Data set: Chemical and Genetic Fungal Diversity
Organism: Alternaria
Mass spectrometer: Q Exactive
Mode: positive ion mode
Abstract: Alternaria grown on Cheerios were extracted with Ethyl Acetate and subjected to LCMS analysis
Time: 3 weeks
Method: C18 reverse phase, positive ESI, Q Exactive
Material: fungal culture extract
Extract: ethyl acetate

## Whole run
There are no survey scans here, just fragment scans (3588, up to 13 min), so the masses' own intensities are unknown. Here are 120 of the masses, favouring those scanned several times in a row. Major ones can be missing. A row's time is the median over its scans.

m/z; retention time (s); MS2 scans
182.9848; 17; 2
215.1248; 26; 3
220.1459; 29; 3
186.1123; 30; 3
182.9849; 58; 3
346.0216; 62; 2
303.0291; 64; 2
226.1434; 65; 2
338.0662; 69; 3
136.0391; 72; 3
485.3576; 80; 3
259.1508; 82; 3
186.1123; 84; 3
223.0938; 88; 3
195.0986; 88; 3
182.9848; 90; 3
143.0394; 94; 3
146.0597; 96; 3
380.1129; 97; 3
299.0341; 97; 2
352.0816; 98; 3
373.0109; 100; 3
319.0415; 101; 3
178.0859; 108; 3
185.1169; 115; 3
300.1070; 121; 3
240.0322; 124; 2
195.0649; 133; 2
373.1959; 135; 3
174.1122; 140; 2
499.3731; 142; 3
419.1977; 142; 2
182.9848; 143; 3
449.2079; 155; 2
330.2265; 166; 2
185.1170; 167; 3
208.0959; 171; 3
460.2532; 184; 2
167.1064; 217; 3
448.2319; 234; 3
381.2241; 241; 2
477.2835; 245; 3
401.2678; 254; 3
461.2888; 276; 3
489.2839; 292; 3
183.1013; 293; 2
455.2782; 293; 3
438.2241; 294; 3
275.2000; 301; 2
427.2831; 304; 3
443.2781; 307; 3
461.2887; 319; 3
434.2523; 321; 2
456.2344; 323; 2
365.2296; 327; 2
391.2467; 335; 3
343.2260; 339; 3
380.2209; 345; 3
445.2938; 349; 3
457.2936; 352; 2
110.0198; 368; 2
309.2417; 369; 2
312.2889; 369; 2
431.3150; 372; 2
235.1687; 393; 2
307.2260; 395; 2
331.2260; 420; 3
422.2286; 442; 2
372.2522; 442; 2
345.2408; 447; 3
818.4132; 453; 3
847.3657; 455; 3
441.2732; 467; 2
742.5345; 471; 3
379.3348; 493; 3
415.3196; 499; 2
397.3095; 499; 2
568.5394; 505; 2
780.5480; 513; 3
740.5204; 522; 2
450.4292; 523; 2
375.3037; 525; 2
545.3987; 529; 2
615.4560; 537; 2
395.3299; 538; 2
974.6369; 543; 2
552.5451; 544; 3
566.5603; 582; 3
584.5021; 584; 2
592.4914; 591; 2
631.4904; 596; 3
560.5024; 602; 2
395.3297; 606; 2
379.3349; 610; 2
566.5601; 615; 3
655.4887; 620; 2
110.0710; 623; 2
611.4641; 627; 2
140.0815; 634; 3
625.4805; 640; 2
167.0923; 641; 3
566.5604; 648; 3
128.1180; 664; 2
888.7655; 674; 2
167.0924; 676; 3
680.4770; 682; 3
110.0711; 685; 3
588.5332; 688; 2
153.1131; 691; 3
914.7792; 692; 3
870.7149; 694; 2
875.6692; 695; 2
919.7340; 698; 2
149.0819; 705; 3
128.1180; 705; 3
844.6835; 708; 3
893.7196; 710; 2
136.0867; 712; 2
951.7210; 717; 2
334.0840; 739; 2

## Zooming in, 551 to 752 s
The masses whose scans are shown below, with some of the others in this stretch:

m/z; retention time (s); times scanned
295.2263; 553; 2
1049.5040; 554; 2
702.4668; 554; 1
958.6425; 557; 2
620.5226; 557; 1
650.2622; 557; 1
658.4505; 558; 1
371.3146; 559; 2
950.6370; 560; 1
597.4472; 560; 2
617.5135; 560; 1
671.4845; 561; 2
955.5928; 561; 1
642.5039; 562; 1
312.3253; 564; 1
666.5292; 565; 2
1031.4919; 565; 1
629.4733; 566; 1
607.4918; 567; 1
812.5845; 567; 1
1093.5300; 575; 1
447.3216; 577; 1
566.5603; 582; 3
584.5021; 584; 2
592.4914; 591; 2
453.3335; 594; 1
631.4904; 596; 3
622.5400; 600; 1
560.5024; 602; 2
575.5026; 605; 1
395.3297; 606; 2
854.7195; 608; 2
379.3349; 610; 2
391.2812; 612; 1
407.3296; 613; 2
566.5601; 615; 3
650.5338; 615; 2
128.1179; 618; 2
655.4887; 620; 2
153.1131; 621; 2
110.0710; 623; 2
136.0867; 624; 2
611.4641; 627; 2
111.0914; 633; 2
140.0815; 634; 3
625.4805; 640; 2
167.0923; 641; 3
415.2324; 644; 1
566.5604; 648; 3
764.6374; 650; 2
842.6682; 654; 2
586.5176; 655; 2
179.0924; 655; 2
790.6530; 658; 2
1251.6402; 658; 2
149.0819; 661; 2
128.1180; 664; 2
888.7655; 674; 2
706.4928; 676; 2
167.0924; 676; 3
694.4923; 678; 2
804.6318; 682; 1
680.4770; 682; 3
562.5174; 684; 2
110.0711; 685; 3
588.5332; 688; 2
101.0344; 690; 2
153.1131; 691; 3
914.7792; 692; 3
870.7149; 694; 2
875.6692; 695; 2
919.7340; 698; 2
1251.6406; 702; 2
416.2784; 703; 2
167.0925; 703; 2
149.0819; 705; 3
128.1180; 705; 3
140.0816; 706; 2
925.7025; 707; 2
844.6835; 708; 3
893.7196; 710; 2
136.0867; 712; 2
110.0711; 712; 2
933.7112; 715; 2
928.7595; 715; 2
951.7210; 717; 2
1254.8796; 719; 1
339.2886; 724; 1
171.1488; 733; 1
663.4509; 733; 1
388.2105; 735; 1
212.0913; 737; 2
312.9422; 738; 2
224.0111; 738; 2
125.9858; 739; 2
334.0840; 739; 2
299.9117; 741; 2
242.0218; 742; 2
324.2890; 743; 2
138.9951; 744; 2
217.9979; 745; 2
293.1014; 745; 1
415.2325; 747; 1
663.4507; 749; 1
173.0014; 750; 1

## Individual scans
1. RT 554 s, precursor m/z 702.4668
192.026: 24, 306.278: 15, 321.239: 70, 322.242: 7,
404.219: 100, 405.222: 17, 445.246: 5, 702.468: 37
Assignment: Formula candidates: C39H64N3O8+, score 0.26.

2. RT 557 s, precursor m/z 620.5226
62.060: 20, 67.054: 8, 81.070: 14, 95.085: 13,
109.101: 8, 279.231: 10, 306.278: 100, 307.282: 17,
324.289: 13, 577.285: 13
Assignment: Ion formula probably C38H70NO5+.
Fragment ions: m/z 324.289 C20H38NO2+; m/z 306.278 C20H36NO+; m/z 279.231 C18H31O2+; m/z 109.101 C8H13+; m/z 95.085 C7H11+; m/z 81.070 C6H9+; m/z 67.054 C5H7+; m/z 62.060 C2H8NO+

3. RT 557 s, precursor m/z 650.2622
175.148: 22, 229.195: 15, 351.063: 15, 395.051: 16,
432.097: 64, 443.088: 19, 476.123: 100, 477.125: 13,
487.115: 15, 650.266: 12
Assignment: Unknown.

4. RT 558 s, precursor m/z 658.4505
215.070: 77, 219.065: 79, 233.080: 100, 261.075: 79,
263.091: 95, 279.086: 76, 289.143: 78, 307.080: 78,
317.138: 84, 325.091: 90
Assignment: Ion formula probably C35H64NO10+.
Fragment ions: m/z 325.091 C15H17O8+; m/z 317.138 C18H21O5+; m/z 307.080 C15H15O7+; m/z 289.143 C17H21O4+; m/z 279.086 C14H15O6+; m/z 263.091 C14H15O5+; m/z 261.075 C14H13O5+; m/z 233.080 C13H13O4+; m/z 219.065 C12H11O4+; m/z 215.070 C13H11O3+

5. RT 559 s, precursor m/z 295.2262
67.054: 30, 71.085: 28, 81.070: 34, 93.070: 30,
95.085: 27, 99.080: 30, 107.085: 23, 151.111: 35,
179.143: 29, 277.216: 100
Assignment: Tentatively the lipid FA 18:3;O (C18H30O3, [M+H]+).
Fragment ions: m/z 277.216 C18H29O2+ (loss of H2O); m/z 179.143 C12H19O+ (loss of C6H12O2); m/z 151.111 C10H15O+ (loss of C8H16O2); m/z 107.085 C8H11+ (loss of C10H20O3); m/z 99.080 C6H11O+ (loss of C12H20O2); m/z 95.085 C7H11+; m/z 93.070 C7H9+; m/z 81.070 C6H9+; m/z 71.085 C5H11+; m/z 67.054 C5H7+

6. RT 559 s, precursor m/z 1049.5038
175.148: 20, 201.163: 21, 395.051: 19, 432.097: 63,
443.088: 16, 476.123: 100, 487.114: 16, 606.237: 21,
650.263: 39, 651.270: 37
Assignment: No annotation.

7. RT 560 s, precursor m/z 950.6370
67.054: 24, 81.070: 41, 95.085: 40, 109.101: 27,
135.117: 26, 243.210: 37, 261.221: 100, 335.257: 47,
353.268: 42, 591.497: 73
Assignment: Fragments with one fitting formula: 135.117 C10H15+, 109.101 C8H13+, 95.085 C7H11+, 81.070 C6H9+, 67.054 C5H7+.

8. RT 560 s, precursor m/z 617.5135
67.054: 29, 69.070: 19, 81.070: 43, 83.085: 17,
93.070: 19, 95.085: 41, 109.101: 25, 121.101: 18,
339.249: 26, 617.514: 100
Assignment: Ion formula probably C39H69O5+.
Fragment ions: m/z 617.514 C39H69O5+ precursor; m/z 109.101 C8H13+; m/z 95.085 C7H11+; m/z 93.070 C7H9+; m/z 83.085 C6H11+; m/z 81.070 C6H9+; m/z 69.070 C5H9+; m/z 67.054 C5H7+

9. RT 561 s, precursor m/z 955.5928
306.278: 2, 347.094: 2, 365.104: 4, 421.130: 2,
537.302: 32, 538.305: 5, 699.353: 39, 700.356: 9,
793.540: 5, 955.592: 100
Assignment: Ion formula probably C49H88NaO16+.
Fragment ions: m/z 955.592 C49H88NaO16+ precursor; m/z 793.540 C43H78NaO11+ (loss of C6H10O5); m/z 699.353 C33H56NaO14+; m/z 537.302 C27H46NaO9+; m/z 421.130 C15H26NaO12+; m/z 365.104 C12H22NaO11+; m/z 347.094 C12H20NaO10+

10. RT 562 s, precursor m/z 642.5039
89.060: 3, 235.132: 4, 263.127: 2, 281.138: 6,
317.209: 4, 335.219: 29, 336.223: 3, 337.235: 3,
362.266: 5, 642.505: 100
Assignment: Fragments with one fitting formula: 89.060 C4H9O2+. Formula candidates: C35H68N3O7+, score 0.09.

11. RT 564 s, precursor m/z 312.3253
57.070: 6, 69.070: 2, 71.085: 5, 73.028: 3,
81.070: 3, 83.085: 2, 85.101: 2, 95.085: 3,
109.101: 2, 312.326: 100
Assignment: C20H42NO+; most likely C20H41NO as [M+H]+. No structure assigned.
Fragment ions: m/z 312.326 C20H42NO+ precursor; m/z 109.101 C8H13+; m/z 95.085 C7H11+; m/z 85.101 C6H13+; m/z 83.085 C6H11+; m/z 81.070 C6H9+; m/z 71.085 C5H11+; m/z 69.070 C5H9+; m/z 57.070 C4H9+

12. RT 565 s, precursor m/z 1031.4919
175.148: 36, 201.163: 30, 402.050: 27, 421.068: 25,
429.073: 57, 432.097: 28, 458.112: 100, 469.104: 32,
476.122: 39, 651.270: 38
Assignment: No annotation.

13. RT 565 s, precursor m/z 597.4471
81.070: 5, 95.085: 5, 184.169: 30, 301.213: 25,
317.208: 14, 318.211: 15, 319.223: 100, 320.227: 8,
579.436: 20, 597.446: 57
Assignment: C36H62NaO5+; most likely C36H62O5 as [M+Na]+. No structure assigned.
Fragment ions: m/z 597.446 C36H62NaO5+ precursor; m/z 579.436 C36H60NaO4+ (loss of H2O); m/z 319.223 C18H32NaO3+; m/z 317.208 C18H30NaO3+; m/z 301.213 C18H30NaO2+; m/z 95.085 C7H11+; m/z 81.070 C6H9+

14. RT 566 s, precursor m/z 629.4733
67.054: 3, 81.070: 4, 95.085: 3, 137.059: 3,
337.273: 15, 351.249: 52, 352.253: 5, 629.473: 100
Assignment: Fragments with one fitting formula: 95.085 C7H11+, 81.070 C6H9+, 67.054 C5H7+.

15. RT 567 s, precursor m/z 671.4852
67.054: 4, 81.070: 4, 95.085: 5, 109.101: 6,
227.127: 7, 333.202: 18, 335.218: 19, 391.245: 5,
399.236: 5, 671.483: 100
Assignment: Ion formula probably C39H68NaO7+.
Fragment ions: m/z 671.483 C39H68NaO7+ precursor; m/z 399.236 C21H35O7+; m/z 391.245 C21H36NaO5+; m/z 335.218 C18H32NaO4+; m/z 333.202 C18H30NaO4+; m/z 227.127 C12H19O4+; m/z 109.101 C8H13+; m/z 95.085 C7H11+; m/z 81.070 C6H9+; m/z 67.054 C5H7+

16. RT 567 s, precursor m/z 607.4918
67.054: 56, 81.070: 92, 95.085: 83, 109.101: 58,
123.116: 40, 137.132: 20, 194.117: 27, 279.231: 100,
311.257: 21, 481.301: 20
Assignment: Ion formula probably C37H67O6+.
Fragment ions: m/z 311.257 C19H35O3+; m/z 279.231 C18H31O2+; m/z 137.132 C10H17+; m/z 123.116 C9H15+; m/z 109.101 C8H13+; m/z 95.085 C7H11+; m/z 81.070 C6H9+; m/z 67.054 C5H7+

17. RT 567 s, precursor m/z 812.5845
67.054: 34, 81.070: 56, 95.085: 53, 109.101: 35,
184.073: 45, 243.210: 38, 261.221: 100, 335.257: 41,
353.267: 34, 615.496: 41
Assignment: Fragments with one fitting formula: 109.101 C8H13+, 95.085 C7H11+, 81.070 C6H9+, 67.054 C5H7+.

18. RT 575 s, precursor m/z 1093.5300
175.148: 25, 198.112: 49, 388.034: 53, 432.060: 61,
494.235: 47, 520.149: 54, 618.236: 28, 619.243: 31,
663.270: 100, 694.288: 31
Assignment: No confident match or formula.

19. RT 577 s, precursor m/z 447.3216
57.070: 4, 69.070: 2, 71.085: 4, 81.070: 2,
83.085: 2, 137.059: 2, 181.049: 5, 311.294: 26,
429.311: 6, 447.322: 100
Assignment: Ion formula probably C29H44NaO2+. This ion alone may not settle the call.
Fragment ions: m/z 447.322 C29H44NaO2+ precursor; m/z 429.311 C29H42NaO+ (loss of H2O); m/z 311.294 C20H39O2+ (loss of C9H5Na); m/z 137.059 C8H9O2+; m/z 83.085 C6H11+; m/z 81.070 C6H9+; m/z 71.085 C5H11+; m/z 69.070 C5H9+; m/z 57.070 C4H9+

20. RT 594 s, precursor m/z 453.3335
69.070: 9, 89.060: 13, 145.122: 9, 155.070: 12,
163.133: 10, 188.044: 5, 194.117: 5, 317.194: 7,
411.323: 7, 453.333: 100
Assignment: Mass differences fit C2H2O to 411.323. Fragments with one fitting formula: 163.133 C8H19O3+, 155.070 C8H11O3+, 145.122 C8H17O2+, 89.060 C4H9O2+, 69.070 C5H9+. Possible markers: 89.060 (polyethylene glycol unit).

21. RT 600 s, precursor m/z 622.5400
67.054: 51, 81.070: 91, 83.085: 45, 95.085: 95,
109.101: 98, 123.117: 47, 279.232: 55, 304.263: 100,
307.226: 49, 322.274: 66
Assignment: Composition C38H72NO5+; not identified further. A better scan would help confirm this.
Fragment ions: m/z 322.274 C20H36NO2+; m/z 307.226 C19H31O3+; m/z 304.263 C20H34NO+; m/z 279.232 C18H31O2+; m/z 123.117 C9H15+; m/z 109.101 C8H13+; m/z 95.085 C7H11+; m/z 83.085 C6H11+; m/z 81.070 C6H9+; m/z 67.054 C5H7+

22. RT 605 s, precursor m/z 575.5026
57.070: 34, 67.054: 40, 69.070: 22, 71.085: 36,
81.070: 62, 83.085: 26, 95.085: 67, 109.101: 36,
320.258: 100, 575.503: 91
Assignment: Ion formula probably C37H67O4+. This spectrum alone may not be enough to confirm it.
Fragment ions: m/z 575.503 C37H67O4+ precursor; m/z 109.101 C8H13+; m/z 95.085 C7H11+; m/z 83.085 C6H11+; m/z 81.070 C6H9+; m/z 71.085 C5H11+; m/z 69.070 C5H9+; m/z 67.054 C5H7+; m/z 57.070 C4H9+

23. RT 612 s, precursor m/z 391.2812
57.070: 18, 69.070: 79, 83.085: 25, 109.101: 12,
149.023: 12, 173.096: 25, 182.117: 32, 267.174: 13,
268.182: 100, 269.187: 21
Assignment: Fragments with one fitting formula: 109.101 C8H13+, 83.085 C6H11+, 69.070 C5H9+, 57.070 C4H9+.

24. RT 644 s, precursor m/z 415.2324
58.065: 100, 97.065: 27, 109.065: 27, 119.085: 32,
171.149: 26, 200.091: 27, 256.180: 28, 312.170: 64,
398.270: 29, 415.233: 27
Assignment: [M+H]+ of C22H30N4O4; a weak lead is Tentoxin, CC(C)CC1NC(=O)C(C)N(C)C(=O)CNC(=O)C(=Cc2ccccc2)N(C)C1=O or something close to it. Likely class: Carboxylic acids and derivatives.
Fragment ions: m/z 415.233 C22H31N4O4+ precursor; m/z 312.170 C18H22N3O2+ (loss of C4H9NO2); m/z 256.180 C16H22N3+ (loss of C6H9NO4); m/z 200.091 C9H14NO4+; m/z 171.149 C9H19N2O+; m/z 119.085 C9H11+; m/z 109.065 C7H9O+; m/z 97.065 C6H9O+; m/z 58.065 C3H8N+

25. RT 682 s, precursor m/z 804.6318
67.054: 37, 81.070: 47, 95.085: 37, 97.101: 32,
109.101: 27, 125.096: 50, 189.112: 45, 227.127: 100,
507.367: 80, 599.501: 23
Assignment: Ion formula probably C48H86NO8+.
Fragment ions: m/z 599.501 C39H67O4+; m/z 507.367 C30H51O6+; m/z 227.127 C12H19O4+; m/z 189.112 C9H17O4+; m/z 125.096 C8H13O+; m/z 109.101 C8H13+; m/z 97.101 C7H13+; m/z 95.085 C7H11+; m/z 81.070 C6H9+; m/z 67.054 C5H7+

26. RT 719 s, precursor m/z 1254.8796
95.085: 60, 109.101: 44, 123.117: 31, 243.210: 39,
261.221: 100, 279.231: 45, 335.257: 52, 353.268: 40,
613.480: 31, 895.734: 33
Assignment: Fragments with one fitting formula: 123.117 C9H15+, 109.101 C8H13+, 95.085 C7H11+.

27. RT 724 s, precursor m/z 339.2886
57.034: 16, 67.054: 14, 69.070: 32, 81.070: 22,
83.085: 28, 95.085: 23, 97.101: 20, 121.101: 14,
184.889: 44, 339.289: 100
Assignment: Composition C21H39O3+; not identified further.
Fragment ions: m/z 339.289 C21H39O3+ precursor; m/z 97.101 C7H13+; m/z 95.085 C7H11+; m/z 83.085 C6H11+; m/z 81.070 C6H9+; m/z 69.070 C5H9+; m/z 67.054 C5H7+; m/z 57.034 C3H5O+

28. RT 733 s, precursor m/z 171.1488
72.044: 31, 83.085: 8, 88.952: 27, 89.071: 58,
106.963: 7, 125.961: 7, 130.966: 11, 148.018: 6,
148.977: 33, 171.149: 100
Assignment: Composition C9H19N2O+; not identified further.
Possible structures for C9H18N2O [M+H]+ (probability): 3-Cyclohexyl-1,1-dimethylurea, CN(C)C(=O)NC1CCCCC1 19%; something else 81%
Fragment ions: m/z 171.149 C9H19N2O+ precursor; m/z 89.071 C3H9N2O+ (loss of C6H10); m/z 83.085 C6H11+ (loss of C3H8N2O); m/z 72.044 C3H6NO+ (loss of C6H13N)

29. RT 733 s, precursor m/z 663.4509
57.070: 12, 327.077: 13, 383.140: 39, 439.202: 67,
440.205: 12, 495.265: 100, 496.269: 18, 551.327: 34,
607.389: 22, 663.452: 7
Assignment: Putatively Tris(2,4-di-tert-butylphenyl)phosphate (C42H63O4P, [M+H]+): CC(C)(C)c1ccc(OP(=O)(Oc2ccc(C(C)(C)C)cc2C(C)(C)C)Oc2ccc(C(C)(C)C)cc2C(C)(C)C)c(C(C)(C)C)c1. Belongs to Organic acids and derivatives > Organic phosphoric acids and derivatives.
Fragment ions: m/z 663.452 C42H64O4P+ precursor; m/z 607.389 C38H56O4P+ (loss of C4H8); m/z 551.327 C34H48O4P+ (loss of C8H16); m/z 495.265 C30H40O4P+ (loss of C12H24); m/z 439.202 C26H32O4P+; m/z 383.140 C22H24O4P+; m/z 327.077 C18H16O4P+

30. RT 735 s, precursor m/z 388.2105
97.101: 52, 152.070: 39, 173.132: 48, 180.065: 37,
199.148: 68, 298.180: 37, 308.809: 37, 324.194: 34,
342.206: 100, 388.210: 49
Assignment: C22H30NO5+; most likely C22H29NO5 as [M+H]+. No structure assigned.
Fragment ions: m/z 388.210 C22H30NO5+ precursor; m/z 342.206 C21H28NO3+ (loss of CH2O2); m/z 324.194 C21H26NO2+ (loss of CH2O2 + H2O); m/z 298.180 C19H24NO2+ (loss of C3H6O3); m/z 199.148 C15H19+ (loss of C7H11NO5); m/z 180.065 C9H10NO3+; m/z 173.132 C13H17+; m/z 152.070 C8H10NO2+; m/z 97.101 C7H13+

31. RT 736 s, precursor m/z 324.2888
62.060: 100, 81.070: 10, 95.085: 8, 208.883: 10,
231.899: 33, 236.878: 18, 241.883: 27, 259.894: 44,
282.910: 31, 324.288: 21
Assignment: NAE 18:2, C20H37NO2, [M+H]+; N-acylethanolamine by its class-specific fragments.
Fragment ions: m/z 324.288 C20H38NO2+ precursor; m/z 95.085 C7H11+; m/z 81.070 C6H9+; m/z 62.060 C2H8NO+

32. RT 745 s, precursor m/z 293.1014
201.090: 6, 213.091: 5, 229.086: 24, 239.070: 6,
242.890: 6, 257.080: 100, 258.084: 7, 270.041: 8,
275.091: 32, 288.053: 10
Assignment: Level 3: C15H16O6 | [M+H]+ | Altenuene or isomer | COc1cc(O)c2c(c1)C1=CC(O)C(O)CC1(C)OC2=O. Class: Benzopyrans.
Fragment ions: m/z 275.091 C15H15O5+ (loss of H2O); m/z 257.080 C15H13O4+ (loss of 2 H2O); m/z 239.070 C15H11O3+ (loss of 3 H2O); m/z 229.086 C14H13O3+ (loss of CH2O2 + H2O); m/z 213.091 C14H13O2+ (loss of CH4O4); m/z 201.090 C13H13O2+ (loss of C2H4O4)

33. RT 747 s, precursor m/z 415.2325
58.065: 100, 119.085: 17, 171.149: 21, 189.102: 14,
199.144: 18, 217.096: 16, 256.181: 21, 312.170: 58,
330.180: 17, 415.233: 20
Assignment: Tentative: Tentoxin (C22H30N4O4, [M+H]+), CC(C)CC1NC(=O)C(C)N(C)C(=O)CNC(=O)C(=Cc2ccccc2)N(C)C1=O, or a close isomer. Belongs to Carboxylic acids and derivatives.
Fragment ions: m/z 415.233 C22H31N4O4+ precursor; m/z 330.180 C18H24N3O3+ (loss of C4H7NO); m/z 312.170 C18H22N3O2+ (loss of C4H9NO2); m/z 256.181 C16H22N3+ (loss of C6H9NO4); m/z 217.096 C12H13N2O2+ (loss of C10H18N2O2); m/z 199.144 C10H19N2O2+; m/z 189.102 C11H13N2O+; m/z 171.149 C9H19N2O+; m/z 58.065 C3H8N+

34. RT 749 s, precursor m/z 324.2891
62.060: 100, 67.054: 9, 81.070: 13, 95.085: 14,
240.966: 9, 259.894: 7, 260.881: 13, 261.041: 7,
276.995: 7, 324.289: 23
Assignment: N-acylethanolamine; NAE 18:2; C20H37NO2; [M+H]+.
Fragment ions: m/z 324.289 C20H38NO2+ precursor; m/z 95.085 C7H11+; m/z 81.070 C6H9+; m/z 67.054 C5H7+; m/z 62.060 C2H8NO+

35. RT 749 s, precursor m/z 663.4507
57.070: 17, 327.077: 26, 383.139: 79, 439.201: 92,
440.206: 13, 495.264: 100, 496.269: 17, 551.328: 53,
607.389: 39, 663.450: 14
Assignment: Putatively Tris(2,4-di-tert-butylphenyl)phosphate (C42H63O4P, [M+H]+): CC(C)(C)c1ccc(OP(=O)(Oc2ccc(C(C)(C)C)cc2C(C)(C)C)Oc2ccc(C(C)(C)C)cc2C(C)(C)C)c(C(C)(C)C)c1. (Organic acids and derivatives > Organic phosphoric acids and derivatives).
Fragment ions: m/z 663.450 C42H64O4P+ precursor; m/z 607.389 C38H56O4P+ (loss of C4H8); m/z 551.328 C34H48O4P+ (loss of C8H16); m/z 495.264 C30H40O4P+ (loss of C12H24); m/z 439.201 C26H32O4P+; m/z 383.139 C22H24O4P+; m/z 327.077 C18H16O4P+

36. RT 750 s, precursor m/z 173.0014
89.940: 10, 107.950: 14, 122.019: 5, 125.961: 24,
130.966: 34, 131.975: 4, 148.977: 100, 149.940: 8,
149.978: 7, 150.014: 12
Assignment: Reads as inorganic or metal-containing ion.

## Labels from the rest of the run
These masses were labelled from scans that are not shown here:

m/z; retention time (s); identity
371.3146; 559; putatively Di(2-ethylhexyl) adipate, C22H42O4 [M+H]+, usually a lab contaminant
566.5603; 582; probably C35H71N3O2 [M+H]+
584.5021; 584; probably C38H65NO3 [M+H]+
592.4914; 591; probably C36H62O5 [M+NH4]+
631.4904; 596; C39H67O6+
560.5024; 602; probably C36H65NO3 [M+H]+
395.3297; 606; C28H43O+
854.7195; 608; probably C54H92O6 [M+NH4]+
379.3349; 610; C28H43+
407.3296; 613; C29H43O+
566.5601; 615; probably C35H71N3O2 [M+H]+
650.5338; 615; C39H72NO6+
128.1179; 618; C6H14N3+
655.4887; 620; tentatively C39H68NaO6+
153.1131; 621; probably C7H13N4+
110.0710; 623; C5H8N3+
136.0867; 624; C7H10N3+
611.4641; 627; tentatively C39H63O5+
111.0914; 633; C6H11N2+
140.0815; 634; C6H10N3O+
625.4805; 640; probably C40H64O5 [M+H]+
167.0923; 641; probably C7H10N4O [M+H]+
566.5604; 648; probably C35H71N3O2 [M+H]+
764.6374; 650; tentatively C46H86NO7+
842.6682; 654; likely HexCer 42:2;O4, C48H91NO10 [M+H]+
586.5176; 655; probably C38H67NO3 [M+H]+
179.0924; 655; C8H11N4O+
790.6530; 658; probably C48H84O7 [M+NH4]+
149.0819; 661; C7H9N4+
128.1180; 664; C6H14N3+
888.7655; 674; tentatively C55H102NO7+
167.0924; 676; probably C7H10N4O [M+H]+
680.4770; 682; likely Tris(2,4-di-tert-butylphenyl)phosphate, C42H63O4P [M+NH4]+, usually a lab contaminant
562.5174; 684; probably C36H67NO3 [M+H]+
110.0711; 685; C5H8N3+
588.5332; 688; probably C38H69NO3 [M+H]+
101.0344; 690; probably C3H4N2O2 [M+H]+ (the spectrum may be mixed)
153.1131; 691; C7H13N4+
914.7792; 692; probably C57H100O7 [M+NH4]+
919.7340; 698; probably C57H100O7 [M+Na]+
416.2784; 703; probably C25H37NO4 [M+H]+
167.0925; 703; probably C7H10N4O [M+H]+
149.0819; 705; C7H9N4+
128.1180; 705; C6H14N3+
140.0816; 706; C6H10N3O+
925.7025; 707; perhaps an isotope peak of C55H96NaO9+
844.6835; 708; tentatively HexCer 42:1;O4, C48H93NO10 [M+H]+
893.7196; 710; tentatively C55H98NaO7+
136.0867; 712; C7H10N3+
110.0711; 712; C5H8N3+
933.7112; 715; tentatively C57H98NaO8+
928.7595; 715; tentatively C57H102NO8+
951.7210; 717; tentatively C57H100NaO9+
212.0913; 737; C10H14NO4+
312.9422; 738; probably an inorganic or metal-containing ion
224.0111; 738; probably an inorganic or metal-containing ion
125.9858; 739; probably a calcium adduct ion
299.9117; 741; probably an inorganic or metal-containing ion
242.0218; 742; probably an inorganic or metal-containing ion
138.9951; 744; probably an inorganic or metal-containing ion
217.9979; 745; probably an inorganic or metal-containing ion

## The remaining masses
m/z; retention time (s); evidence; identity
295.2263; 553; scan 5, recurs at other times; tentatively FA 18:3;O, C18H30O3 [M+H]+ (perhaps background, or a peak's tail)
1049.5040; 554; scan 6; unassigned
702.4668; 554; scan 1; unassigned
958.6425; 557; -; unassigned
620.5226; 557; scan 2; tentatively C38H70NO5+
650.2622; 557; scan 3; unassigned
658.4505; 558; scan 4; tentatively C35H64NO10+
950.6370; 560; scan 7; unassigned
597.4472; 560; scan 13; probably C36H62O5 [M+Na]+
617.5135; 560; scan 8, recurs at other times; tentatively C39H69O5+ (perhaps background, or a peak's tail)
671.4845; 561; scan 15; tentatively C39H68NaO7+
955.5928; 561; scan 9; tentatively C49H88NaO16+
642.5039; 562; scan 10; unassigned
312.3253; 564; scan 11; probably C20H41NO [M+H]+
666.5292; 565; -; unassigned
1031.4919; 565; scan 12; unassigned
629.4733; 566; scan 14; unassigned
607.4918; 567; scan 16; tentatively C37H67O6+
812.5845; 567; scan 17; unassigned
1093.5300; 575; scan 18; unassigned
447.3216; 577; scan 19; tentatively C29H44NaO2+
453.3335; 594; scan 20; unassigned
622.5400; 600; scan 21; probably C38H72NO5+
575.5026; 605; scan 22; tentatively C37H67O4+
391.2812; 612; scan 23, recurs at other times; unassigned (perhaps background, or a peak's tail)
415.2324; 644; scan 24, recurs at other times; tentatively Tentoxin or an isomer, C22H30N4O4 [M+H]+ (perhaps background, or a peak's tail)
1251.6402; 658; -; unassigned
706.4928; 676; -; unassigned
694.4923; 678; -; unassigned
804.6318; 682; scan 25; tentatively C48H86NO8+
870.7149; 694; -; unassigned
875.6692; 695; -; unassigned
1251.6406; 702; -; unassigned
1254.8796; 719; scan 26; unassigned
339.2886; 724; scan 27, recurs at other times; C21H39O3+ (perhaps background, or a peak's tail)
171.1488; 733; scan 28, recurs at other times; C9H19N2O+ (perhaps background, or a peak's tail)
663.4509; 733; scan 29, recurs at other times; putatively Tris(2,4-di-tert-butylphenyl)phosphate, C42H63O4P [M+H]+, usually a lab contaminant (perhaps background, or a peak's tail)
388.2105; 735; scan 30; probably C22H29NO5 [M+H]+
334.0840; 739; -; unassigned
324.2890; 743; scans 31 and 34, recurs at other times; NAE 18:2, C20H37NO2 [M+H]+ (perhaps background, or a peak's tail)
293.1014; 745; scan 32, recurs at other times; tentatively Altenuene or an isomer, C15H16O6 [M+H]+ (perhaps background, or a peak's tail)
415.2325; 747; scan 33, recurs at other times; tentatively Tentoxin or an isomer, C22H30N4O4 [M+H]+ (perhaps background, or a peak's tail)
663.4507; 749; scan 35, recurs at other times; putatively Tris(2,4-di-tert-butylphenyl)phosphate, C42H63O4P [M+H]+, usually a lab contaminant (perhaps background, or a peak's tail)
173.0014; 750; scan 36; probably an inorganic or metal-containing ion